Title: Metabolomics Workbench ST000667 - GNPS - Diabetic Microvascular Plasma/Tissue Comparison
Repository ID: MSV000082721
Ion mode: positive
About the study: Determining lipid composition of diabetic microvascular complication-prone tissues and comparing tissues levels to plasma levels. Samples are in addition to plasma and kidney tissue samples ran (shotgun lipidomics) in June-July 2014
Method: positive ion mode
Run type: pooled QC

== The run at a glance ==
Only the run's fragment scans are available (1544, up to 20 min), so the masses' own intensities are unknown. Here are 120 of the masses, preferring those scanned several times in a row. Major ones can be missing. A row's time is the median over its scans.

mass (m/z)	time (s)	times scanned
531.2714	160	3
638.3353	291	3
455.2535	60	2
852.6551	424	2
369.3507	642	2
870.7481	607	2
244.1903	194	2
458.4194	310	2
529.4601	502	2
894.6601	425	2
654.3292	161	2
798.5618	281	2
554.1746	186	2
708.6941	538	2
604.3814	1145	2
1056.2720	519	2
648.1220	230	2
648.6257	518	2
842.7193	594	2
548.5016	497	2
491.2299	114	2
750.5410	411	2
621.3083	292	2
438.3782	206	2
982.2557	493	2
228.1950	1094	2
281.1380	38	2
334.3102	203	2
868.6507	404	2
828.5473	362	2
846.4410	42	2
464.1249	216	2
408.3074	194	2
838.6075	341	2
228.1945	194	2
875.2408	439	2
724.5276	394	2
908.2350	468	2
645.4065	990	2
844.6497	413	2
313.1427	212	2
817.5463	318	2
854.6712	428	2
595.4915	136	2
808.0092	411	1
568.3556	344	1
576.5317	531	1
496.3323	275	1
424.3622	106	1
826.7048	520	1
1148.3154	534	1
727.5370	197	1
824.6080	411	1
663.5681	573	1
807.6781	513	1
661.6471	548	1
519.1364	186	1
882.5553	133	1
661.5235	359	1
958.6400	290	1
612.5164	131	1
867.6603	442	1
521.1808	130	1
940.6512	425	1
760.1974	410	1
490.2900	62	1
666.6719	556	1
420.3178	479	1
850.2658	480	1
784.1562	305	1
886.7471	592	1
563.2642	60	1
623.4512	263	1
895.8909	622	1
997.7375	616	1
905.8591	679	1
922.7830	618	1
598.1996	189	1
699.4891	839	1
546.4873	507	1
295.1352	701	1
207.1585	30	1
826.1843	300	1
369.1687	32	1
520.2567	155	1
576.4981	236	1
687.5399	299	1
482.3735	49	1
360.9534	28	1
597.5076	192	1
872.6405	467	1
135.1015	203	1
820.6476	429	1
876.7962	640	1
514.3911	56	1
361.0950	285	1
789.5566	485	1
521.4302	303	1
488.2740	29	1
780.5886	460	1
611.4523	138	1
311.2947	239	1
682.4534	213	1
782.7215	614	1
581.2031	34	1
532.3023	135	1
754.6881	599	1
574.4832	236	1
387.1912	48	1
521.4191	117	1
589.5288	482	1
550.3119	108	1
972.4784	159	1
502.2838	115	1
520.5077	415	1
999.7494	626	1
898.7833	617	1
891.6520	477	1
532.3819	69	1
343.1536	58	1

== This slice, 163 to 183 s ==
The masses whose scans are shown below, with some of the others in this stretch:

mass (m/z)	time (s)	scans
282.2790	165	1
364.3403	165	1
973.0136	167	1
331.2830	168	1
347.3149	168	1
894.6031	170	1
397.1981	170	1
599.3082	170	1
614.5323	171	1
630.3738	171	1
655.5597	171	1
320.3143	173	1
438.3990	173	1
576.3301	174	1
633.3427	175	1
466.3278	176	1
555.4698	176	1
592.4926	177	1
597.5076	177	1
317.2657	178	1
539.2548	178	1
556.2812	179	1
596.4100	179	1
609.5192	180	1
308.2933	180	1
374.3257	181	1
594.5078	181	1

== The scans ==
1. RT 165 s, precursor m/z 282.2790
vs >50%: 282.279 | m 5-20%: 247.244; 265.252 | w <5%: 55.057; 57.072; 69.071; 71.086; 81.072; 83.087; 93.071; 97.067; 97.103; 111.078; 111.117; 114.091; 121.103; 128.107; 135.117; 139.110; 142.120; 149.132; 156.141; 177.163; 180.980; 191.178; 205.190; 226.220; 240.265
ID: Lipid FA 18:1 amide (C18H35NO, [M+H]+); chains and positions are not fixed. Confidence 0.90.
Peaks:
69.071 C5H9+
71.086 C5H11+
93.071 C7H9+
111.117 C8H15+
114.091 C6H12NO+
128.107 C7H14NO+
135.117 C10H15+
149.132 C11H17+
247.244 C18H31+ loss of H2O + NH3
265.252 C18H33O+ loss of NH3
282.279 precursor

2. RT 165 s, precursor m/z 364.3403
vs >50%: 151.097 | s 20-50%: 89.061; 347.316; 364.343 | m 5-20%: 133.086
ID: Likely 2-[2-(2-tetradecoxyethoxy)ethoxy]ethanol, CCCCCCCCCCCCCCOCCOCCOCCO or a close isomer (C20H42O4, [M+NH4]+). Confidence 0.72. Class: Organooxygen compounds.
Peaks:
151.097 C6H15O4+
347.316 C20H43O4+ loss of NH3
364.343 precursor

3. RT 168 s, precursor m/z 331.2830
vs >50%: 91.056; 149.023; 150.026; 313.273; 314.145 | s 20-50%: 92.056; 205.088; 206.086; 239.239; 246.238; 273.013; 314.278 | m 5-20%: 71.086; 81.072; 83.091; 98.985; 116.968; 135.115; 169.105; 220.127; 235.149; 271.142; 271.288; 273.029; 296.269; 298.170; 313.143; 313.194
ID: A weak lead: MG 16:0, C19H38O4, [M+H]+.

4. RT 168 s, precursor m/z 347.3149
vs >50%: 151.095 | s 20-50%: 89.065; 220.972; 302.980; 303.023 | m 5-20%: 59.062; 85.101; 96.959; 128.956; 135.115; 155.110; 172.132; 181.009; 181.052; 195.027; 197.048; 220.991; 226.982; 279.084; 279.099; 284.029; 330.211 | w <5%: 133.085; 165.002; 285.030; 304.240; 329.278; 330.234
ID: Elutes with scan 2, and the two masses fit one molecule, C20H42O4, as [M+NH4]+ there and [M+H]+ here. The ion is then C20H43O4+.

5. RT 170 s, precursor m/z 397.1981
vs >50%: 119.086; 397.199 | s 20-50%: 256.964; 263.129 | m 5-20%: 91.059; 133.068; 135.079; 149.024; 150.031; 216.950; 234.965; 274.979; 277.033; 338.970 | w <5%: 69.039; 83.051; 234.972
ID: Tentative composition C24H29O5+. The call may need more than this one scan. Confidence 0.54.
Peaks:
119.086 C9H11+
149.024 C8H5O3+
263.129 C15H19O4+
397.199 precursor

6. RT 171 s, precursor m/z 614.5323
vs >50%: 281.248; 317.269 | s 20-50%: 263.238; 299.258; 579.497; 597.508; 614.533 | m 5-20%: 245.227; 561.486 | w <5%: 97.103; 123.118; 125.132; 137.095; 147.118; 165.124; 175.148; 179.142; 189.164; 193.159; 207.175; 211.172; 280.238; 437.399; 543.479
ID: C36H72NO6+; most likely C36H68O6 as [M+NH4]+. No structure assigned. Confidence 0.91.
Peaks:
245.227 C18H29+
263.238 C18H31O+
281.248 C18H33O2+
299.258 C18H35O3+
317.269 C18H37O4+
561.486 C36H65O4+ loss of 2 H2O + NH3
579.497 C36H67O5+ loss of H2O + NH3
597.508 C36H69O6+ loss of NH3
614.533 precursor

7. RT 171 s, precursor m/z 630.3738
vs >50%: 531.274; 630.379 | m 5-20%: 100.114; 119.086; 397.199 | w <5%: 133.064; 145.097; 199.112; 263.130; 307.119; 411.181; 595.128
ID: Fragments with one fitting formula: 119.086 C9H11+. Candidate ion formulas, none certain: C32H57NO9P+ 0.18. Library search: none.

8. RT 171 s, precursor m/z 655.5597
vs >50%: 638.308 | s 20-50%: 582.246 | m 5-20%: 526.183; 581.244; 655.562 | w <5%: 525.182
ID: Composition C38H75N2O6+; not identified further. This ion alone may not settle the call. Much of the strong signal is not assigned to this ion.

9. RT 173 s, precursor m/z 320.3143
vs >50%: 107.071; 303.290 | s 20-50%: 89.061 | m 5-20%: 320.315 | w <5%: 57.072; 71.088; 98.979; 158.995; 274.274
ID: [M+NH4]+ of C18H38O3; a weak lead is 2-(2-tetradecoxyethoxy)ethanol, CCCCCCCCCCCCCCOCCOCCO or something close to it. Confidence 0.62.
Peaks:
107.071 C4H11O3+
303.290 C18H39O3+ loss of NH3
320.315 precursor

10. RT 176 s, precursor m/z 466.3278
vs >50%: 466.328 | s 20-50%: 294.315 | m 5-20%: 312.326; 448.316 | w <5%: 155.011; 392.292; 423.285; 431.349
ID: C23H49NO6P+; most likely C23H48NO6P as [M+H]+. No structure assigned. Confidence 0.98.
Peaks:
294.315 C20H40N+
312.326 C20H42NO+
392.292 C20H43NO4P+ loss of C3H6O2
448.316 C23H47NO5P+ loss of H2O
466.328 precursor

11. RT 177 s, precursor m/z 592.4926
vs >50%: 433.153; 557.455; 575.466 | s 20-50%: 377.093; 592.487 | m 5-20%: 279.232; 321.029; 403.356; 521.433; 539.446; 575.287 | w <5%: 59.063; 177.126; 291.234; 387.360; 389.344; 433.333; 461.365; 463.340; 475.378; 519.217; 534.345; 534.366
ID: C36H66NO5+; most likely C36H62O5 as [M+NH4]+. No structure assigned.

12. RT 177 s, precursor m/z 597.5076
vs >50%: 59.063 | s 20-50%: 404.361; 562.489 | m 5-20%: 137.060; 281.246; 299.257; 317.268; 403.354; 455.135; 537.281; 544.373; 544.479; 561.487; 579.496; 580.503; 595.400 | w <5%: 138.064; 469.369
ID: Tentative composition C36H69O6+. This ion alone may not settle the call.

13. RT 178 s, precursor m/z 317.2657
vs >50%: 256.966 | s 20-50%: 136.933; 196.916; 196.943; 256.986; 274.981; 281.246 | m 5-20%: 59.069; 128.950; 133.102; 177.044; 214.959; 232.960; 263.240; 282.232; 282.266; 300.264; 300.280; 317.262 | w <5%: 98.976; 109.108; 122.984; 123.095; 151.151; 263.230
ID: Tentative composition C18H37O4+. A better scan would help confirm this. Much of the strong signal is not assigned to this ion.

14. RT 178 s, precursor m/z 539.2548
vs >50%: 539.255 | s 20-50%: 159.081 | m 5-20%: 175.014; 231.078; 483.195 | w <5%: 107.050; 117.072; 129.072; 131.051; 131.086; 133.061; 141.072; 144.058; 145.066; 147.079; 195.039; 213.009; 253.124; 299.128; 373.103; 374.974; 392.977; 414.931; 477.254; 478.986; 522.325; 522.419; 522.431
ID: Mass differences fit C4H8 to 483.195. Fragments with one fitting formula: 131.086 C10H11+. No confident formula. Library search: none.

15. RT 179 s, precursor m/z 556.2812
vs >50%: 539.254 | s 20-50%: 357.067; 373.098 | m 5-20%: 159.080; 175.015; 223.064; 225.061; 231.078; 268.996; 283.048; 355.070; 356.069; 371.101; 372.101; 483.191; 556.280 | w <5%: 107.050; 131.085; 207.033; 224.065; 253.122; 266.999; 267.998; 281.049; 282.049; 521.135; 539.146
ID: Candidate ion formulas, none certain: C31H40F2N3O2S+ 0.15; C33H38N3O5+ 0.09. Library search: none.

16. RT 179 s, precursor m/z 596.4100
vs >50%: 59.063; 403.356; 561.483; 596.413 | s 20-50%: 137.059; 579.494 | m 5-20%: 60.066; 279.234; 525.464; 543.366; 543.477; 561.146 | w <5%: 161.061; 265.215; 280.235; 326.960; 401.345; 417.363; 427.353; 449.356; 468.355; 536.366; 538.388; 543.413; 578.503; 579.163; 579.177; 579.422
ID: Composition C33H58NO8+; not identified further. A better scan would help confirm this.

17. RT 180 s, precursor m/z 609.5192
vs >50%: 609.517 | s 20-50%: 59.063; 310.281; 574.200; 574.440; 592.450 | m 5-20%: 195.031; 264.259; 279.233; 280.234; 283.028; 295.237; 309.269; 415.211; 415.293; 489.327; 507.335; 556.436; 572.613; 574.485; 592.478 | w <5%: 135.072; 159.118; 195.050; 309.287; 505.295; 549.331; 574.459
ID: Tentative composition C36H69N2O5+. This ion alone may not settle the call.

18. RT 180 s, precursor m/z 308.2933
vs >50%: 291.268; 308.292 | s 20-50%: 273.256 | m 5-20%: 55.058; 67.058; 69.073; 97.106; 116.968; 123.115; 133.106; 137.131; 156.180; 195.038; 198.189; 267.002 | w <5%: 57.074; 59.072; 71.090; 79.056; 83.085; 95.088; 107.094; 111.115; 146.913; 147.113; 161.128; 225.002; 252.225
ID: Mass differences fit NH3 to 291.268. Fragments with one fitting formula: 83.085 C6H11+. Candidate ion formulas, none certain: C20H38NO+ 0.21. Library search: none.

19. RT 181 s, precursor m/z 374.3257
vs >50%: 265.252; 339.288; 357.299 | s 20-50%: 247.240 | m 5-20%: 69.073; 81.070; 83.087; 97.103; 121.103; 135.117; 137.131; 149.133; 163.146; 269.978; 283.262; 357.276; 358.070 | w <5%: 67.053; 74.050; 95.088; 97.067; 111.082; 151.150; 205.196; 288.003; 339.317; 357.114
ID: Likely the lipid MG 18:1 (C21H40O4, [M+NH4]+). Confidence 0.89.
Peaks:
81.070 C6H9+
83.087 C6H11+
97.103 C7H13+
135.117 C10H15+
149.133 C11H17+
265.252 C18H33O+
283.262 C18H35O2+ loss of C3H9NO2
339.288 C21H39O3+ loss of H2O + NH3
357.299 C21H41O4+ loss of NH3

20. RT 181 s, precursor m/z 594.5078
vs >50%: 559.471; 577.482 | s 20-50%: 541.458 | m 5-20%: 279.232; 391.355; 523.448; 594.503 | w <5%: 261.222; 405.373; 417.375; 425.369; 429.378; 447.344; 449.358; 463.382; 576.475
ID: C36H68NO5+; most likely C36H64O5 as [M+NH4]+. No structure assigned. Confidence 0.86.
Peaks:
279.232 C18H31O2+
391.355 C26H47O2+
523.448 C36H59O2+
559.471 C36H63O4+ loss of H2O + NH3
577.482 C36H65O5+ loss of NH3

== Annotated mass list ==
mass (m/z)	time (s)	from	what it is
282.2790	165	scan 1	FA 18:1 amide, C18H35NO [M+H]+, usually a lab contaminant
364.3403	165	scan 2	likely 2-[2-(2-tetradecoxyethoxy)ethoxy]ethanol or an isomer, C20H42O4 [M+NH4]+, usually a lab contaminant
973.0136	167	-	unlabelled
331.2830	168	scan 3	tentatively MG 16:0, C19H38O4 [M+H]+
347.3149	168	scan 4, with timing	probably [M+H]+ of the molecule that gives 364.3403 (likely 2-[2-(2-tetradecoxyethoxy)ethoxy]ethanol or an isomer), usually a lab contaminant
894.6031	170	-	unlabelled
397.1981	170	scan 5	tentatively C24H29O5+
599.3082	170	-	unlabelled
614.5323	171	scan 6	probably C36H68O6 [M+NH4]+
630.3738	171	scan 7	unlabelled
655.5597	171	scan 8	probably C38H75N2O6+ (the spectrum may be mixed)
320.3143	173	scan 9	tentatively 2-(2-tetradecoxyethoxy)ethanol or an isomer, C18H38O3 [M+NH4]+, usually a lab contaminant
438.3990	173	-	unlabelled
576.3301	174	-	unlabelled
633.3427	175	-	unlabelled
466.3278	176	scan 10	probably C23H48NO6P [M+H]+
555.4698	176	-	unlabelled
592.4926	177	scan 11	probably C36H62O5 [M+NH4]+
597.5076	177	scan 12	tentatively C36H69O6+
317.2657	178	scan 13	tentatively C18H37O4+ (the spectrum may be mixed)
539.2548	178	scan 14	unlabelled
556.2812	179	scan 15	unlabelled
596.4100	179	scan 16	probably C33H58NO8+
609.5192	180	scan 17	tentatively C36H69N2O5+
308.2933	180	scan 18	unlabelled
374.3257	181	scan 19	likely MG 18:1, C21H40O4 [M+NH4]+
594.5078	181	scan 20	probably C36H64O5 [M+NH4]+

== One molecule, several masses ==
- At 165 s, 2 masses probably come from one molecule, likely 2-[2-(2-tetradecoxyethoxy)ethoxy]ethanol or an isomer (C20H42O4), usually a lab contaminant: 364.3403 [M+NH4]+ and 347.3149 [M+H]+.